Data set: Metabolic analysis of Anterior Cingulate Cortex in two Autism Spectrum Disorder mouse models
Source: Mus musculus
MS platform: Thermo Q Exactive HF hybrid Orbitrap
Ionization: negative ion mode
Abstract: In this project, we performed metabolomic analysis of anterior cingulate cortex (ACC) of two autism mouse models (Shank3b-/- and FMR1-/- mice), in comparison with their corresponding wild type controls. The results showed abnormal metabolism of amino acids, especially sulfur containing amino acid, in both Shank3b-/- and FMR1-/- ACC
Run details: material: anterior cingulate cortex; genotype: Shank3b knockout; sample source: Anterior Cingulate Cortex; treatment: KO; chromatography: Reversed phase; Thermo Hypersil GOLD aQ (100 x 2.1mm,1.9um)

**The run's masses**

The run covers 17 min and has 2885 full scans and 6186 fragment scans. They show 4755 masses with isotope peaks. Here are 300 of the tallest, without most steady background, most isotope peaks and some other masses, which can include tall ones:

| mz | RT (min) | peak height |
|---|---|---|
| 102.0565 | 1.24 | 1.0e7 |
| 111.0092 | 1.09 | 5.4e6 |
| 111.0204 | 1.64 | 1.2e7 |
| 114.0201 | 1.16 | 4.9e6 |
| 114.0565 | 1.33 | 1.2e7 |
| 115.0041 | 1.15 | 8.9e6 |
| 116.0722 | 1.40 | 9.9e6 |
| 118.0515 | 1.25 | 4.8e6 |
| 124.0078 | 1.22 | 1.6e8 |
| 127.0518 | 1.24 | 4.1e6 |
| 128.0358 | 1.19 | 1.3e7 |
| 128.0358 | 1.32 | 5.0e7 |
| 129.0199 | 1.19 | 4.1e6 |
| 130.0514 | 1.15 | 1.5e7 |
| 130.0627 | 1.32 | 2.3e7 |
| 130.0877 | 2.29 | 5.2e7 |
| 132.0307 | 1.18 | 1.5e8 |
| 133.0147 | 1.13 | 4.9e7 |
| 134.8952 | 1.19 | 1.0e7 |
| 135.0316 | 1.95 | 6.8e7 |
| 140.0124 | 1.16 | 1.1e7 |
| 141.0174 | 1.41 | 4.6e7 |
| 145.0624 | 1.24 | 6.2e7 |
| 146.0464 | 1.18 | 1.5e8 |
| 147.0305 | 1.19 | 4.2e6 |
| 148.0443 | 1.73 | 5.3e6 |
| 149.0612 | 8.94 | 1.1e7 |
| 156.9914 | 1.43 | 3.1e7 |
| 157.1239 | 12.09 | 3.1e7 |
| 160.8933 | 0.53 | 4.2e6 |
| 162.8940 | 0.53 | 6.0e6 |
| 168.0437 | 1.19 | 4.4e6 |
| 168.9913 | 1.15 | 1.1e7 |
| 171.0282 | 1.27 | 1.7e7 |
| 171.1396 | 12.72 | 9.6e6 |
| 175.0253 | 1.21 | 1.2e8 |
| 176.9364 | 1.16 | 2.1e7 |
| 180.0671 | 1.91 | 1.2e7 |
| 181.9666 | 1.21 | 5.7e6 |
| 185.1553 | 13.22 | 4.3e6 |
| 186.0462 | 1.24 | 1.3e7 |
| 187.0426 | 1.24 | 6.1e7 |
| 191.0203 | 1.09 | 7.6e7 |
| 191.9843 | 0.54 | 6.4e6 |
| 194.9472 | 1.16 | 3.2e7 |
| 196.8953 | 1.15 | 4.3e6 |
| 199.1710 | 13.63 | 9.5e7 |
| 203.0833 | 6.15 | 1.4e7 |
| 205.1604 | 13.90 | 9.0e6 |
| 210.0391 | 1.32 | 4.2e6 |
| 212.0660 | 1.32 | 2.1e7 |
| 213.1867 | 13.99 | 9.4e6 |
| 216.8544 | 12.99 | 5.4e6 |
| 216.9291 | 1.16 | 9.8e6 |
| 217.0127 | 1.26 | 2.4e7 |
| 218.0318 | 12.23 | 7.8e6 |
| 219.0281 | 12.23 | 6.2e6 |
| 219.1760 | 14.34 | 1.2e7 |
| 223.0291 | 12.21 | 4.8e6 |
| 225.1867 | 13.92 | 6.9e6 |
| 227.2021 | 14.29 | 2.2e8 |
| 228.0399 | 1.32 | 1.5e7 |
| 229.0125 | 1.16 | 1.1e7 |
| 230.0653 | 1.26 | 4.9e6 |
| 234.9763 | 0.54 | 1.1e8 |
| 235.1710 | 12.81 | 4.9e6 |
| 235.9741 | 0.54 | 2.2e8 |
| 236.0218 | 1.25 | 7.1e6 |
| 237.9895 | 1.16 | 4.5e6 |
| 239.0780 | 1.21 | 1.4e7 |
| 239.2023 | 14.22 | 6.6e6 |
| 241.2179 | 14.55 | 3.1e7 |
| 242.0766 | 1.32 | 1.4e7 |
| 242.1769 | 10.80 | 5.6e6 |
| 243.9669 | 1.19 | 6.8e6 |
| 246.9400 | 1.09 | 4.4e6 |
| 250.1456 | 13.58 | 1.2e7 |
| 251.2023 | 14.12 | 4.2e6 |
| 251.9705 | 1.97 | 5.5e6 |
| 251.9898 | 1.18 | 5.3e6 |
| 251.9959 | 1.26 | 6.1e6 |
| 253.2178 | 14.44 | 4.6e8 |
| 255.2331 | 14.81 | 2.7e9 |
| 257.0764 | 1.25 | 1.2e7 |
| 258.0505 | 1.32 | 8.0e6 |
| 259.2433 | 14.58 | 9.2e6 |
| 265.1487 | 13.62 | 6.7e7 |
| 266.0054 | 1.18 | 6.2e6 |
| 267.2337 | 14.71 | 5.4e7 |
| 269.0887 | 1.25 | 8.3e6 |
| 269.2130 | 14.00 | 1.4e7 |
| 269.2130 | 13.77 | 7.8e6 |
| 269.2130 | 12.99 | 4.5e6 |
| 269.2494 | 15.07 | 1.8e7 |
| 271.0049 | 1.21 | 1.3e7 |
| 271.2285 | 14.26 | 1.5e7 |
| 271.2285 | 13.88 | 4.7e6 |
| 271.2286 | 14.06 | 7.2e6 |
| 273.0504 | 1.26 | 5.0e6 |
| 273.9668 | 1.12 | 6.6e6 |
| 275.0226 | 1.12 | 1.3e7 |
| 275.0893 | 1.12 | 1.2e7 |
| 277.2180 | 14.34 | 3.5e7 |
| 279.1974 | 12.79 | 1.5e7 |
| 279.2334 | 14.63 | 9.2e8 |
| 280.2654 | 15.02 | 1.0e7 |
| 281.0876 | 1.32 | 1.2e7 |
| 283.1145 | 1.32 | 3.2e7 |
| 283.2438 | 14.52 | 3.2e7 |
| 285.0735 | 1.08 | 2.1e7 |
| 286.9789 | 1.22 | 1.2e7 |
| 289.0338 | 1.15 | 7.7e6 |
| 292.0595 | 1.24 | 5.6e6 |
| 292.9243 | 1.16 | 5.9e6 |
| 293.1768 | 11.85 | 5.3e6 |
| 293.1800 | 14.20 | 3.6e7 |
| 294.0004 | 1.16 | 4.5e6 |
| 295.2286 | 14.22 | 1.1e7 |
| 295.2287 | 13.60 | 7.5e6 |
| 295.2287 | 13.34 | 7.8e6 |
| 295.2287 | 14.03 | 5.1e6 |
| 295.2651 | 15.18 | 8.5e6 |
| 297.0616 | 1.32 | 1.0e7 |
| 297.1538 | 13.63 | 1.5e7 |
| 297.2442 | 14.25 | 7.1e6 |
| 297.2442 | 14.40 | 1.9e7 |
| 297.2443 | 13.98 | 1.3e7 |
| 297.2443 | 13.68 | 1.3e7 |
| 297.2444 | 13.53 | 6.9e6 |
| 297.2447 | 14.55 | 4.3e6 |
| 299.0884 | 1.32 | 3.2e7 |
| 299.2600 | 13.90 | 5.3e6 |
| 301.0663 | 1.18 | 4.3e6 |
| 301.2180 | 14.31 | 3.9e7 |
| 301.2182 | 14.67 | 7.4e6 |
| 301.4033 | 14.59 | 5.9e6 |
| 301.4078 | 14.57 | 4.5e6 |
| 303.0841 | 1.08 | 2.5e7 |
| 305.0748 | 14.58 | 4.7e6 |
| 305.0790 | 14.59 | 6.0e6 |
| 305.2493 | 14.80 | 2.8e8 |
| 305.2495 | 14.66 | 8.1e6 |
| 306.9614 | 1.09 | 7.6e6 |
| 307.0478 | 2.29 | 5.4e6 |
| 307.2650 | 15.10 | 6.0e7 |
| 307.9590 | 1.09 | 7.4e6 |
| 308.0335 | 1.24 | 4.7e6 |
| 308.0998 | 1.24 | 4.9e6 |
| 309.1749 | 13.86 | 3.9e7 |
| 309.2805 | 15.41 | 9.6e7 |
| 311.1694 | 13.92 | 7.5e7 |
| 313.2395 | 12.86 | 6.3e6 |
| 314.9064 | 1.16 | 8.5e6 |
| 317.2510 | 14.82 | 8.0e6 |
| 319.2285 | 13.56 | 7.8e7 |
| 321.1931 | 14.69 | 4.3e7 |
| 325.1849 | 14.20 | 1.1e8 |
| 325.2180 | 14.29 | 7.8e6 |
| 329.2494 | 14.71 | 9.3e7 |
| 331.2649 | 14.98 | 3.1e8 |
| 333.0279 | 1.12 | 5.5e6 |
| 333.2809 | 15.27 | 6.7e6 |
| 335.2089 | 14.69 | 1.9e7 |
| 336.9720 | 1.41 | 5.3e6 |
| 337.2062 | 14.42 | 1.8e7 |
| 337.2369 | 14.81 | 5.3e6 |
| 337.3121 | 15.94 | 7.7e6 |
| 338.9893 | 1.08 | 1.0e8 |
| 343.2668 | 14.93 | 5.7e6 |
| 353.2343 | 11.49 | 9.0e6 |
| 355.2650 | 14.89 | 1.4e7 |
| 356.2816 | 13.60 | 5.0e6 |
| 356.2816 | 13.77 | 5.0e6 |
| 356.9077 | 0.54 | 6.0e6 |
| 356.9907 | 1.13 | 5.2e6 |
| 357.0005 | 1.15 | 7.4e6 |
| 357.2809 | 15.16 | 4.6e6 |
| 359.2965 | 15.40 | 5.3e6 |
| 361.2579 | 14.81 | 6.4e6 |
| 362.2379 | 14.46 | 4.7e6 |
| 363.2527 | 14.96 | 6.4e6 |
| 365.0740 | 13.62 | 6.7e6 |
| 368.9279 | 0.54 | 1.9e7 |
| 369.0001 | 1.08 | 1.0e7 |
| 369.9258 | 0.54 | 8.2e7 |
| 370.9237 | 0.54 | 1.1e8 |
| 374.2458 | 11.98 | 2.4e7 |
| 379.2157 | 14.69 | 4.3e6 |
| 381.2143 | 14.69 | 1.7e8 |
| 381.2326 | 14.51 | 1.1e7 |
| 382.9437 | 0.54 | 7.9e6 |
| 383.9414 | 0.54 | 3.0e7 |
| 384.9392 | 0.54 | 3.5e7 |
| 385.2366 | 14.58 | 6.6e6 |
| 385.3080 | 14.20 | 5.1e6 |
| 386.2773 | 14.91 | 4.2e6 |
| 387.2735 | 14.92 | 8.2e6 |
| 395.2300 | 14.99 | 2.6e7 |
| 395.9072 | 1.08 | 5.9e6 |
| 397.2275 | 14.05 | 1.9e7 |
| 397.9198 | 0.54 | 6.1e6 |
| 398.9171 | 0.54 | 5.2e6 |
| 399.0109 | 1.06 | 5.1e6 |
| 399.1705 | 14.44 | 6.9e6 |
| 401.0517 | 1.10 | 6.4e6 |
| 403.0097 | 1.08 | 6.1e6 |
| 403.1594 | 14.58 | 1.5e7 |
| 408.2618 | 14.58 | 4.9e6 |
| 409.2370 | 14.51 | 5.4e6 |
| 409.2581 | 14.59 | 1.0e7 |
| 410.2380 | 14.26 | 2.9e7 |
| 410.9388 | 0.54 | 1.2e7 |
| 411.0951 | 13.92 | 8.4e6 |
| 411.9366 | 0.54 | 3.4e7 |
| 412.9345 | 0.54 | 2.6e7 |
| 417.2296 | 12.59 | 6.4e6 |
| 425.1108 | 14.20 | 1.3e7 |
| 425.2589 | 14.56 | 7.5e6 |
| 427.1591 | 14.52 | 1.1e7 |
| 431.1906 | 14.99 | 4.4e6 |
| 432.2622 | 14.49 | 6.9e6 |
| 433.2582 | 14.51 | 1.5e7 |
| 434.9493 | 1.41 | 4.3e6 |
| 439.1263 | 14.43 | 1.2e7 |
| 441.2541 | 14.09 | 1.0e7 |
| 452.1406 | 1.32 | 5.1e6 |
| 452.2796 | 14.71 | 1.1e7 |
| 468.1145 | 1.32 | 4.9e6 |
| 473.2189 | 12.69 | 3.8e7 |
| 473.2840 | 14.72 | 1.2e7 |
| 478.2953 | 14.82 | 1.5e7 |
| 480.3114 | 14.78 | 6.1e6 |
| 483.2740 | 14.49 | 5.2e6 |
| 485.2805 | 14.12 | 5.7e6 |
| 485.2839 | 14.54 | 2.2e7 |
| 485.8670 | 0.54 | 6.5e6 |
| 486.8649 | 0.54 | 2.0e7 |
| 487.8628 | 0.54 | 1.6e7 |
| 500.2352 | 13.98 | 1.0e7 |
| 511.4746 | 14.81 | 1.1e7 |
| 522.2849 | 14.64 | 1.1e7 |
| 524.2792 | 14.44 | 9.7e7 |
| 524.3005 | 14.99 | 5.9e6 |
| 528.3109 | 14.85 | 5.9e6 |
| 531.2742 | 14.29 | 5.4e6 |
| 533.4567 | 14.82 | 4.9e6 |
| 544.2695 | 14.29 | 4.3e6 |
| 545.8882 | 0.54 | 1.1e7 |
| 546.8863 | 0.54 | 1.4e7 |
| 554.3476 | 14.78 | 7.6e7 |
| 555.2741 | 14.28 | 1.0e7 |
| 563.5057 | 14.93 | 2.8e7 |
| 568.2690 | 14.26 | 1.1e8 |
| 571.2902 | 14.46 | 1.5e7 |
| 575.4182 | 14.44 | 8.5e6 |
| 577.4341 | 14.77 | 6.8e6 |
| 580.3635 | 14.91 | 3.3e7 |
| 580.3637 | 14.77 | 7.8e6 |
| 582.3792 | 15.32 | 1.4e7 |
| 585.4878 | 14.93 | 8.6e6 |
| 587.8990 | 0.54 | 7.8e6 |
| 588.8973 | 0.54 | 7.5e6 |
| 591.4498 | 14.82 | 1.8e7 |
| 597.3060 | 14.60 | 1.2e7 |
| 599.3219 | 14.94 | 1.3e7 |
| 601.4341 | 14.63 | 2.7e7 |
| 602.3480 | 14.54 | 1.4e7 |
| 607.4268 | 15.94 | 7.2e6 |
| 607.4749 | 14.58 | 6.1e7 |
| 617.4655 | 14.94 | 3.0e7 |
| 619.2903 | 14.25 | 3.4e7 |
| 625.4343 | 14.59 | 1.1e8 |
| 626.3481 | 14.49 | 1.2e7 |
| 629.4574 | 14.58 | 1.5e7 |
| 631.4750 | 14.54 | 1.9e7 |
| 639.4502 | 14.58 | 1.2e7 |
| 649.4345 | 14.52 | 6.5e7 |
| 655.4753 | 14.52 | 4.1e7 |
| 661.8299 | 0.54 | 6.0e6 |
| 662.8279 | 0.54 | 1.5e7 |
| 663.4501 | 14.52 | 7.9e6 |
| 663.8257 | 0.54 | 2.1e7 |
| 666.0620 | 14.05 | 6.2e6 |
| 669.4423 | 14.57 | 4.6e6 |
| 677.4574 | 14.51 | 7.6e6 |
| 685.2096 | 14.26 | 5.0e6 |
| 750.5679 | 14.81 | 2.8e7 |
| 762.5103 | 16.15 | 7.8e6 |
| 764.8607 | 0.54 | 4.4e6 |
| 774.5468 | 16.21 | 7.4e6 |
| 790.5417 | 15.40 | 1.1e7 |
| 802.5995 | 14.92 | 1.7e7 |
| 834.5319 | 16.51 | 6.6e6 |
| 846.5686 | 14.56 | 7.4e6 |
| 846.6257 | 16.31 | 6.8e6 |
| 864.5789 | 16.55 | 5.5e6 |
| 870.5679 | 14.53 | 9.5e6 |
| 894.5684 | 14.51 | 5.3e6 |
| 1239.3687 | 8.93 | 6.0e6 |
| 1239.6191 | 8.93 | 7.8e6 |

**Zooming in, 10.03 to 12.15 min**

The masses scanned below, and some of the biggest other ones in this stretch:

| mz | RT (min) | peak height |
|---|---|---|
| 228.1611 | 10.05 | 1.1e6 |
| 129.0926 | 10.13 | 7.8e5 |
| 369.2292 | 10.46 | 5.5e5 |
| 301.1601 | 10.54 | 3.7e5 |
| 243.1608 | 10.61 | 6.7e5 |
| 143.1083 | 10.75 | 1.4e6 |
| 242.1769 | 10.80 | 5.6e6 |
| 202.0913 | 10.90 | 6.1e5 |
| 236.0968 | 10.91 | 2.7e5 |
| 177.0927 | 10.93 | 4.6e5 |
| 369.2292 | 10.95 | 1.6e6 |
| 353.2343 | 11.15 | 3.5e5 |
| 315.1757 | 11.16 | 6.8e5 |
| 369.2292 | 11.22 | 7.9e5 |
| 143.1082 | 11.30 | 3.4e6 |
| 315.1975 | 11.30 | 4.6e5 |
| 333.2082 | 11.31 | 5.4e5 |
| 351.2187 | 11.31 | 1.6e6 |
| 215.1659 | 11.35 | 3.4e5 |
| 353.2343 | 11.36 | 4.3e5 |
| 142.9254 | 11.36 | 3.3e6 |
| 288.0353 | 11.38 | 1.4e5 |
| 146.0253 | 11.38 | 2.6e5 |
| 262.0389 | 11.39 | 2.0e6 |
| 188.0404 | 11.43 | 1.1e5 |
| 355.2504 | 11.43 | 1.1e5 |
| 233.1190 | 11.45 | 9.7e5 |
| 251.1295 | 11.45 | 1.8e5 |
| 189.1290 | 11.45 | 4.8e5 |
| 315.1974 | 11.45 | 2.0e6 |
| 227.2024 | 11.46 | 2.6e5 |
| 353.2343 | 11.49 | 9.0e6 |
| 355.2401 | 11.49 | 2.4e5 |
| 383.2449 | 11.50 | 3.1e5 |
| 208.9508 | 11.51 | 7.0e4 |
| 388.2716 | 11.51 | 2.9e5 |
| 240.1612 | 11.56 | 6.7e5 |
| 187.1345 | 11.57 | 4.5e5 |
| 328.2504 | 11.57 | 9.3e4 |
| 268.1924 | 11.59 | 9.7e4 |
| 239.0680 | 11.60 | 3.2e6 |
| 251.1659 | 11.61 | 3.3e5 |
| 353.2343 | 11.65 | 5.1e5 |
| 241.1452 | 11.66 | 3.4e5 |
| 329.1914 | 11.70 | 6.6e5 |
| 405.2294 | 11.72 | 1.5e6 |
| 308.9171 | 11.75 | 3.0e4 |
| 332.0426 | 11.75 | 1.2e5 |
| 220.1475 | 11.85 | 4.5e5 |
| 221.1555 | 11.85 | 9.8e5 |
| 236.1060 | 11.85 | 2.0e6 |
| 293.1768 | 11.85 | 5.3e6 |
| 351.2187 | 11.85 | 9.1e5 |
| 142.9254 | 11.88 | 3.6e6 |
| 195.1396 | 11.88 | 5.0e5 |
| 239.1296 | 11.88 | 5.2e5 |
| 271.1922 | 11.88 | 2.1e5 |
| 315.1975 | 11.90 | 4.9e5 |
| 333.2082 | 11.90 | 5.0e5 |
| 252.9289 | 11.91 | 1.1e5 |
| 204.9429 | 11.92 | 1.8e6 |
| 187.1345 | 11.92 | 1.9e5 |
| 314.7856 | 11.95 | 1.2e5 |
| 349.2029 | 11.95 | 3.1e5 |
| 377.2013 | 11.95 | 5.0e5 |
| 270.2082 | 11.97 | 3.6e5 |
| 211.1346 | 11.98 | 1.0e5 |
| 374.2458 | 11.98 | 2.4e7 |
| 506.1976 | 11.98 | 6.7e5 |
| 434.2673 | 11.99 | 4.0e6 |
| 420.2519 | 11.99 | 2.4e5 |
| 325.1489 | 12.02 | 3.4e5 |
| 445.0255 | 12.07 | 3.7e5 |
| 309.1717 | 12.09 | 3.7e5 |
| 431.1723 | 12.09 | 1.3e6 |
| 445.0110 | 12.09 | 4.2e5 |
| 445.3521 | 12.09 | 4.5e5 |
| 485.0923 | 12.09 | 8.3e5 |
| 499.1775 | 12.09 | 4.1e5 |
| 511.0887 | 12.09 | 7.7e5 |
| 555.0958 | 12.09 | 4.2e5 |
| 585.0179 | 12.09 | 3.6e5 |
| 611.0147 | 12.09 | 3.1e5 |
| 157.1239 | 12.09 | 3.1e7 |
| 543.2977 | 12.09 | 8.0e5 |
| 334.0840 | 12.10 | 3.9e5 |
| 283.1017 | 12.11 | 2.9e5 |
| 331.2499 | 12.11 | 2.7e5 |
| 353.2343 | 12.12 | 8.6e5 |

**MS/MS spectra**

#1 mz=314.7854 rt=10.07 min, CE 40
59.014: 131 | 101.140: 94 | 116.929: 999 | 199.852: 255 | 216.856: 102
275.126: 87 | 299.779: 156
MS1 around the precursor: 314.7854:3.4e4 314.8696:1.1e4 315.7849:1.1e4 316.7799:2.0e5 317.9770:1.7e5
Reads as inorganic or metal-containing ion. (p = 0.80)

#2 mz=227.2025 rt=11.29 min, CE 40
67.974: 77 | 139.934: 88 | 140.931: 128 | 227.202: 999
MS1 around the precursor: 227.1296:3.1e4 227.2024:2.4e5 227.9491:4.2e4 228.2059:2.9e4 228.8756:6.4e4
The ion is C14H27O2-.

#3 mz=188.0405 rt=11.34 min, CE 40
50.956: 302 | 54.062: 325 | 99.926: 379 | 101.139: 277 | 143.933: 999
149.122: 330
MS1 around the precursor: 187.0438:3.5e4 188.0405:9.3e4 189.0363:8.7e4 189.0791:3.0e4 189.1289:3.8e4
Reads as inorganic or metal-containing ion. (p = 0.80)

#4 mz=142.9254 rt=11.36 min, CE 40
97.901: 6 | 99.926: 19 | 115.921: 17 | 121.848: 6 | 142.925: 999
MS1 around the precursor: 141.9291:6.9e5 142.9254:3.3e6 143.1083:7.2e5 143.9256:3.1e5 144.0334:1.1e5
Reads as inorganic or metal-containing ion. (p = 0.80)

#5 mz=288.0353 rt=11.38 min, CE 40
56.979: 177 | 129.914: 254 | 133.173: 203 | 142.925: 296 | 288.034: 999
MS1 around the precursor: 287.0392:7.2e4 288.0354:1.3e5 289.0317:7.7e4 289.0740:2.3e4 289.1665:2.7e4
Reads as inorganic or metal-containing ion. (p = 0.65)

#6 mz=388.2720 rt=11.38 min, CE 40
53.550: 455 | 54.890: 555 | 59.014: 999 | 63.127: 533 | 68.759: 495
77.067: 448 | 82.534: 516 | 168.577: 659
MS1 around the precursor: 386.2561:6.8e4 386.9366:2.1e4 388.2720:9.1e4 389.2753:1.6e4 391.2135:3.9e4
Ion formula probably C20H38NO6-. This scan alone may not settle the call. Some main peaks are unassigned, so the spectrum may be mixed.

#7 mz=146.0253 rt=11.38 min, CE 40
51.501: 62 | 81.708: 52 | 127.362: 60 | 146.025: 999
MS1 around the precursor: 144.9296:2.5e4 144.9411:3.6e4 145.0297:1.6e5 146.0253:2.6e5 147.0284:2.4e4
Ion formula probably C8H4NO2-. This scan alone may not settle the call.

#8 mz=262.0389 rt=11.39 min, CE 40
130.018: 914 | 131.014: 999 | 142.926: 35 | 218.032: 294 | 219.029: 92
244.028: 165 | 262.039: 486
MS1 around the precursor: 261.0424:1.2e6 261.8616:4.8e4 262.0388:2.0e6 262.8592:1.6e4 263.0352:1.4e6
Reads as metal adduct ion. (p = 0.60)

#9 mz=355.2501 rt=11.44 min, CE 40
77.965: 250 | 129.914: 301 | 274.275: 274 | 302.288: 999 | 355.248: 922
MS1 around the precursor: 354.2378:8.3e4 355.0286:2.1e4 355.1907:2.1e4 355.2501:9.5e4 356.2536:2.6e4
The ion is C20H35O5-. Some main peaks are unassigned, so the spectrum may be mixed.

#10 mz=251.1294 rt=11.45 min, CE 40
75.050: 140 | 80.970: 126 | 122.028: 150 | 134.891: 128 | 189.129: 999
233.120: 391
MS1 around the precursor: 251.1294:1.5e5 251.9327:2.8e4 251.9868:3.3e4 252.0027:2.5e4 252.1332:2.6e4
The ion is C14H19O4-. (p = 0.92).
Peak assignments: 233.120 C14H17O3- loss of H2O; 189.129 C13H17O- loss of CH2O3

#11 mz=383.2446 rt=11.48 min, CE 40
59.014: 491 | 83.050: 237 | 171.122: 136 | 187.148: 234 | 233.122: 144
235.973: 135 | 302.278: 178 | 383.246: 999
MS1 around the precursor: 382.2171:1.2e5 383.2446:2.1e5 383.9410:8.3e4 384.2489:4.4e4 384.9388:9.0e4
Ion formula probably C21H35O6-.

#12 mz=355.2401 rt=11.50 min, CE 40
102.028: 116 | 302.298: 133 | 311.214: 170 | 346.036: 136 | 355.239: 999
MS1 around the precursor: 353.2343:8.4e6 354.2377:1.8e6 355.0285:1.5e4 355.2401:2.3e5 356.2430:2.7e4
Ion formula probably C22H31N2O2-.

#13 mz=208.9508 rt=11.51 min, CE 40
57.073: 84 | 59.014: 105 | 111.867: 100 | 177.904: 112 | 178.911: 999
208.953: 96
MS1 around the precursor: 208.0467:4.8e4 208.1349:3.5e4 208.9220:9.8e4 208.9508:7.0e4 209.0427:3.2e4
Reads as inorganic or metal-containing ion. (p = 0.65) The spectrum may be mixed.

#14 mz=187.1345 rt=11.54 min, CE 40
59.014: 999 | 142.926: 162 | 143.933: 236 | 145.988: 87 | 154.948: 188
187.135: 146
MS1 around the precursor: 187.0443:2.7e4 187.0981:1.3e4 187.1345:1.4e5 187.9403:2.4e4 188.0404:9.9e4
The ion is C10H19O3-. (p = 0.99).
Peak assignments: 187.135 precursor; 59.014 C2H3O2- loss of C8H16O

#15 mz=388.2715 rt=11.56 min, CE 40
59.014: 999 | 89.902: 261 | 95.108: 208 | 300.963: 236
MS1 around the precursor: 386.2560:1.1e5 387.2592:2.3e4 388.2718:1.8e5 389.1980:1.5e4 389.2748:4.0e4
The ion is C20H38NO6-. (p = 0.97).
Peak assignments: 59.014 C2H3O2-

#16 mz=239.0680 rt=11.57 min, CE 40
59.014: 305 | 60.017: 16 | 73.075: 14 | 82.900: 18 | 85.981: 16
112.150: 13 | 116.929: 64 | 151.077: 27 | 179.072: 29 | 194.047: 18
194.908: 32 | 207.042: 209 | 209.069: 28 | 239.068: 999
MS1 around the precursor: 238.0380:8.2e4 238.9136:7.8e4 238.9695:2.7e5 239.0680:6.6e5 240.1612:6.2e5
The ion is C10H11N2O5-. (p = 1.00). Likely class: Phenols.
Peak assignments: 239.068 precursor; 207.042 C9H7N2O4- loss of CH4O; 194.047 C9H8NO4- loss of CH3NO; 151.077 C9H11O2- loss of CN2O3; 59.014 C2H3O2- loss of C8H8N2O3

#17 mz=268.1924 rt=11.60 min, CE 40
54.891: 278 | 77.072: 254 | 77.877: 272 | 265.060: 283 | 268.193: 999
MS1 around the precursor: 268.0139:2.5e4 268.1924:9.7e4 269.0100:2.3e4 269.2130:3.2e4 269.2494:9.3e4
Ion formula probably C15H26NO3-. Some main peaks are unassigned, so the spectrum may be mixed.

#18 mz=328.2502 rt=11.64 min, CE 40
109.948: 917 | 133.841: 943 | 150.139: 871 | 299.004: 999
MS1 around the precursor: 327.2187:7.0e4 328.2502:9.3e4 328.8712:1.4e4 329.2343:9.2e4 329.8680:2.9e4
Ion formula probably C18H34NO4-. This ion alone may not settle the call. Some main peaks are unassigned, so the spectrum may be mixed.

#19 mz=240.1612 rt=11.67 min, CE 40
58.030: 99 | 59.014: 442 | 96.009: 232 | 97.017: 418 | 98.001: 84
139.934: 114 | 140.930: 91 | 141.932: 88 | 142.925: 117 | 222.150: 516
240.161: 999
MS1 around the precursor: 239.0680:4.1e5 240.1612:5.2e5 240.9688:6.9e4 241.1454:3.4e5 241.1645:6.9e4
Likely formula C13H23NO3 ([M-H]-, ion C13H22NO3-). (p = 0.80).
Peak assignments: 240.161 precursor; 222.150 C13H20NO2- loss of H2O; 98.001 C4H2O3-•; 97.017 C4H3NO2-•; 96.009 C4H2NO2- loss of C9H20O; 59.014 C2H3O2- loss of C11H19NO; 58.030 C2H4NO- loss of C11H18O2

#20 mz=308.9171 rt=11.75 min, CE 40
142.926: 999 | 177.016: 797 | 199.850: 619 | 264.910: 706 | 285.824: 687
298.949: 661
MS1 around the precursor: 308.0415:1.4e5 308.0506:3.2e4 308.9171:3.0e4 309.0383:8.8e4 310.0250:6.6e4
Reads as inorganic or metal-containing ion. (p = 0.65) The spectrum may be mixed.

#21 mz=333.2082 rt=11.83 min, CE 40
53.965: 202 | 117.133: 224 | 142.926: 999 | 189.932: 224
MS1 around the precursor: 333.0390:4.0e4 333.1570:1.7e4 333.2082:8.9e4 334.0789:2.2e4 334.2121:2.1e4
The ion is C20H29O4-. Some main peaks are unassigned, so the spectrum may be mixed.

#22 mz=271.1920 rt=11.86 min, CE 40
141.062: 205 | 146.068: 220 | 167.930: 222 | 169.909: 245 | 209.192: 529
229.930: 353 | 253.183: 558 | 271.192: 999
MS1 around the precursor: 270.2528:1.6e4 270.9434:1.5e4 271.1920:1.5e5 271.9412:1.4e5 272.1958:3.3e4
A weak lead: FA 15:1;O2, C15H28O4, [M-H]-. The spectrum may be mixed.

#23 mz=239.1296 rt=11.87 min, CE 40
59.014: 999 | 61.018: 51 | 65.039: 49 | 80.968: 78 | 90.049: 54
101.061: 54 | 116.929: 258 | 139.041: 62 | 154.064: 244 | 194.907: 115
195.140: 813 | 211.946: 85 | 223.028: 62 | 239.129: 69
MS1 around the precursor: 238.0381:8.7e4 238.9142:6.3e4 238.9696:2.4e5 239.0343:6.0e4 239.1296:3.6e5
The ion is C13H19O4-. (p = 0.99).
Peak assignments: 239.129 precursor; 195.140 C12H19O2- loss of CO2; 154.064 C8H10O3-•; 139.041 C7H7O3- loss of C6H12O; 101.061 C5H9O2- loss of C8H10O2; 59.014 C2H3O2- loss of C11H16O2

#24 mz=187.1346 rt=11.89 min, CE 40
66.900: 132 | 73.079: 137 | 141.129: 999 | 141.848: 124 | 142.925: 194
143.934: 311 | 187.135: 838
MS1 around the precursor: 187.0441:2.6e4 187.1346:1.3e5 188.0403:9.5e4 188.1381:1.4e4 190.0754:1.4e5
The ion is C10H19O3-. (p = 0.97).
Peak assignments: 187.135 precursor; 141.129 C9H17O- loss of CH2O2

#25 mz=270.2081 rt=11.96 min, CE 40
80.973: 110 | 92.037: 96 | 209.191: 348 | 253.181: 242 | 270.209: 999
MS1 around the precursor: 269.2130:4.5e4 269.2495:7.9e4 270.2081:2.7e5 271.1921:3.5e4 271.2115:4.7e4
The ion is C15H28NO3-. (p = 0.96).
Peak assignments: 270.209 precursor; 253.181 C15H25O3- loss of NH3; 209.191 C14H25O- loss of CH3NO2

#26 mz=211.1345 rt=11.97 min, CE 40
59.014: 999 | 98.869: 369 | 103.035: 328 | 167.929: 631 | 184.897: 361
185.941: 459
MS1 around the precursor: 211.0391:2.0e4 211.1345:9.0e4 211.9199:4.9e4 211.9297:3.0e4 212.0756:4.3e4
Likely formula C12H20O3 ([M-H]-, ion C12H19O3-). Some main peaks are unassigned, so the spectrum may be mixed.

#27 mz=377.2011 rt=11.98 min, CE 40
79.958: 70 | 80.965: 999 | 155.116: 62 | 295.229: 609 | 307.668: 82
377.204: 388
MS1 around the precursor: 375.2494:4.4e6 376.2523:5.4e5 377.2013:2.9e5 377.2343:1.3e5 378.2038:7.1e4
The ion is C18H33O6S-. (p = 0.99).
Peak assignments: 377.204 precursor; 295.229 C18H31O3- loss of H2O3S; 80.965 HO3S-

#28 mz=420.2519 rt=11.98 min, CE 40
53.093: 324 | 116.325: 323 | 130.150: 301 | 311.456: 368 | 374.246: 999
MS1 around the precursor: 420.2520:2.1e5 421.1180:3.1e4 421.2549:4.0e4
Ion formula probably C22H34N3O5-. This scan alone may not settle the call. Some main peaks are unassigned, so the spectrum may be mixed.

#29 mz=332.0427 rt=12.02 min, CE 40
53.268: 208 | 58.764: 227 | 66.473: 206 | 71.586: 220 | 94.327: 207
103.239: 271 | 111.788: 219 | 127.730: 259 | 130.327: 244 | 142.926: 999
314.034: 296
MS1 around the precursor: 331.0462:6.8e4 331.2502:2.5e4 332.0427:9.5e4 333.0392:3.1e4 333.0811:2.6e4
Reads as inorganic or metal-containing ion. This scan alone may not settle the call. (p = 0.78)

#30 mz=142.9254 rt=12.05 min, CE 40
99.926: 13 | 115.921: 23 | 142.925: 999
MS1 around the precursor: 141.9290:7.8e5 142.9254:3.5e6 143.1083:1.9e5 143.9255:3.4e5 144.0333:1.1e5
Ion formula probably C3BrN2-.

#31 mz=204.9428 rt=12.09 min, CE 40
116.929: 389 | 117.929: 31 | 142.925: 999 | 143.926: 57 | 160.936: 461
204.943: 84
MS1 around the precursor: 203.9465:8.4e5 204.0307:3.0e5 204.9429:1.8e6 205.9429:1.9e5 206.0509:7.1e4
Reads as inorganic or metal-containing ion. (p = 0.80)

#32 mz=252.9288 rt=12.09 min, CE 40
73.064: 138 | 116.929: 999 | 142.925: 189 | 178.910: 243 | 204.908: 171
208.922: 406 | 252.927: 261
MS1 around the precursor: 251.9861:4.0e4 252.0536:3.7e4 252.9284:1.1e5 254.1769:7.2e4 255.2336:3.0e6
Reads as inorganic or metal-containing ion. (p = 0.80)

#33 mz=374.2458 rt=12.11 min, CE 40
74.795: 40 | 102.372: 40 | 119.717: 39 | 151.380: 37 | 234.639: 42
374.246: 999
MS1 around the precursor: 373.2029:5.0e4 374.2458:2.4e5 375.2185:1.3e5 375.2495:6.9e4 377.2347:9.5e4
Comes out with scan 28, and together they fit one molecule, C21H33N3O3, as [M+HCOO]- there and [M-H]- here. The ion is then C21H32N3O3-.

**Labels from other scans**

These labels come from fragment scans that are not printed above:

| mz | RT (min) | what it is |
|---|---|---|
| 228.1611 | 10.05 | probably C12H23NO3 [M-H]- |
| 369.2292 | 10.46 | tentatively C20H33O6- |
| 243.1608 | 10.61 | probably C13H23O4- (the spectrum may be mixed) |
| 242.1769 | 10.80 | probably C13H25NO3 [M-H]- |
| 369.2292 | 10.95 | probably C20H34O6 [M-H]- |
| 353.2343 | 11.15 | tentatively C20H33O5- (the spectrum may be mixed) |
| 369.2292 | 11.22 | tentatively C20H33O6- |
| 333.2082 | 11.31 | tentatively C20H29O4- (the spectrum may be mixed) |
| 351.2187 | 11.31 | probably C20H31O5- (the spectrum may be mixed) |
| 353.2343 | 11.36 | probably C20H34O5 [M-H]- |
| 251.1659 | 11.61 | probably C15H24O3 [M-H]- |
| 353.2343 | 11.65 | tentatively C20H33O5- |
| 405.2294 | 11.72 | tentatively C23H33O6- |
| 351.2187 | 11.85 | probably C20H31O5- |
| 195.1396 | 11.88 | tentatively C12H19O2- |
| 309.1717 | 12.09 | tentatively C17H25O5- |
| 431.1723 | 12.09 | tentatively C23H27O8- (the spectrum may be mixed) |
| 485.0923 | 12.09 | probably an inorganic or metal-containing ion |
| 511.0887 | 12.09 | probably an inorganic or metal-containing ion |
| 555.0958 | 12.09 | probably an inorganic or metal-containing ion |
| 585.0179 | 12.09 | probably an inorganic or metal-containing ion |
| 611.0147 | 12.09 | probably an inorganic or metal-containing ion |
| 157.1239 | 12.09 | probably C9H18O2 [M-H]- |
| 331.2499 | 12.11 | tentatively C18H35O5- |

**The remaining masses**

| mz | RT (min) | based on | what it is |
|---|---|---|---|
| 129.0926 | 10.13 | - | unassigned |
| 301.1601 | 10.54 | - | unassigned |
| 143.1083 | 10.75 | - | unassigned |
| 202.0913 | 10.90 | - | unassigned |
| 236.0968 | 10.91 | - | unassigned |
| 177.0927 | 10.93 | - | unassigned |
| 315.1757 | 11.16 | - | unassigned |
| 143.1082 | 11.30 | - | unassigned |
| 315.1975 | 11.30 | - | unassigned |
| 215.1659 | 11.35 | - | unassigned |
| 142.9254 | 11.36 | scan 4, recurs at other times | probably an inorganic or metal-containing ion (perhaps background, or a peak's tail) |
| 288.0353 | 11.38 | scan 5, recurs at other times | probably an inorganic or metal-containing ion (perhaps background, or a peak's tail) |
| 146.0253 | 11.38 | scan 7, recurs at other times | tentatively C8H4NO2- (perhaps background, or a peak's tail) |
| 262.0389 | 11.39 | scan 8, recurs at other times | probably a metal adduct ion (perhaps background, or a peak's tail) |
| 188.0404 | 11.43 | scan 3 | probably an inorganic or metal-containing ion |
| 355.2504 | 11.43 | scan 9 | probably C20H35O5- (the spectrum may be mixed) |
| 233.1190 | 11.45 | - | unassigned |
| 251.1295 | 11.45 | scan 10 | C14H19O4- |
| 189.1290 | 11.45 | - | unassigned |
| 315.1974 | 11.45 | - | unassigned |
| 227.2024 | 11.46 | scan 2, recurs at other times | probably C14H27O2- (perhaps background, or a peak's tail) |
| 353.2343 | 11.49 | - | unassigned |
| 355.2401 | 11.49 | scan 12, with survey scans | probably an isotope peak of 353.2343, and not the ion that its scan alone suggests |
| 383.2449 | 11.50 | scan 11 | tentatively C21H35O6- |
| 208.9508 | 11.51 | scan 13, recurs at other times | probably an inorganic or metal-containing ion (perhaps background, or a peak's tail) |
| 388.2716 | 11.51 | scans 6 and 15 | tentatively C20H38NO6- (the spectrum may be mixed) |
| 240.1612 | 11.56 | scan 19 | probably C13H23NO3 [M-H]- |
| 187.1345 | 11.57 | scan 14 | C10H19O3- |
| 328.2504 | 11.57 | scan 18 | tentatively C18H34NO4- (the spectrum may be mixed) |
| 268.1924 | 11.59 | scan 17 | tentatively C15H26NO3- (the spectrum may be mixed) |
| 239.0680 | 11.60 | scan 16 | C10H11N2O5- |
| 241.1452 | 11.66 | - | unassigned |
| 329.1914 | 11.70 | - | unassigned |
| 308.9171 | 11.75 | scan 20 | probably an inorganic or metal-containing ion |
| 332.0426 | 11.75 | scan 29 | probably an inorganic or metal-containing ion |
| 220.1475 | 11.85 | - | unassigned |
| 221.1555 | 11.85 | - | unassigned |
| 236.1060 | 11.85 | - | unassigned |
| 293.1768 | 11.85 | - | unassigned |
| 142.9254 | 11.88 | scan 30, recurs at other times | tentatively C3BrN2- (perhaps background, or a peak's tail) |
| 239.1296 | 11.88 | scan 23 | C13H19O4- |
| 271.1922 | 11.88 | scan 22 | tentatively FA 15:1;O2, C15H28O4 [M-H]- (the spectrum may be mixed) |
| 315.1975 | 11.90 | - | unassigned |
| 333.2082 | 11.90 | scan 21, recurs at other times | probably C20H29O4- (the spectrum may be mixed) (perhaps background, or a peak's tail) |
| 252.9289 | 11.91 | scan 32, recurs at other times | probably an inorganic or metal-containing ion (perhaps background, or a peak's tail) |
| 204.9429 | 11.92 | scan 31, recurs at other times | probably an inorganic or metal-containing ion (perhaps background, or a peak's tail) |
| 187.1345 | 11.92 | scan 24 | C10H19O3- |
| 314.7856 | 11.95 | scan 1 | probably an inorganic or metal-containing ion |
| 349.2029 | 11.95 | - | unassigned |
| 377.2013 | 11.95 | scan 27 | C18H33O6S- |
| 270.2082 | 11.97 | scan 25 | C15H28NO3- |
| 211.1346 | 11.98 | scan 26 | probably C12H20O3 [M-H]- (the spectrum may be mixed) |
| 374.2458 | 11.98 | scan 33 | tentatively C21H32N3O3-, which with 420.2519 and 434.2673 fits [M-H]- of C21H33N3O3 |
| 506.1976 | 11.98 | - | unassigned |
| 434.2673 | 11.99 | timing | probably [M+CH3COO]- of the molecule that gives 374.2458 (tentatively C21H33N3O3) |
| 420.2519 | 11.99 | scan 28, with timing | probably [M+HCOO]- of the molecule that gives 374.2458 (tentatively C21H33N3O3) |
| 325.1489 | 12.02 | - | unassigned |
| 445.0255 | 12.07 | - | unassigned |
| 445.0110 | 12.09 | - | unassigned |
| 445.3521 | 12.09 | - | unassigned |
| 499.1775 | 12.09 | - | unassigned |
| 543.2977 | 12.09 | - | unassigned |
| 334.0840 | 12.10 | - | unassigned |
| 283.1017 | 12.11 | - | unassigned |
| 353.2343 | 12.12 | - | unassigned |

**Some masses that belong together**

- At 11.98 min, 3 masses probably come from one molecule, C21H33N3O3: 374.2458 [M-H]-, 420.2519 [M+HCOO]- and 434.2673 [M+CH3COO]-.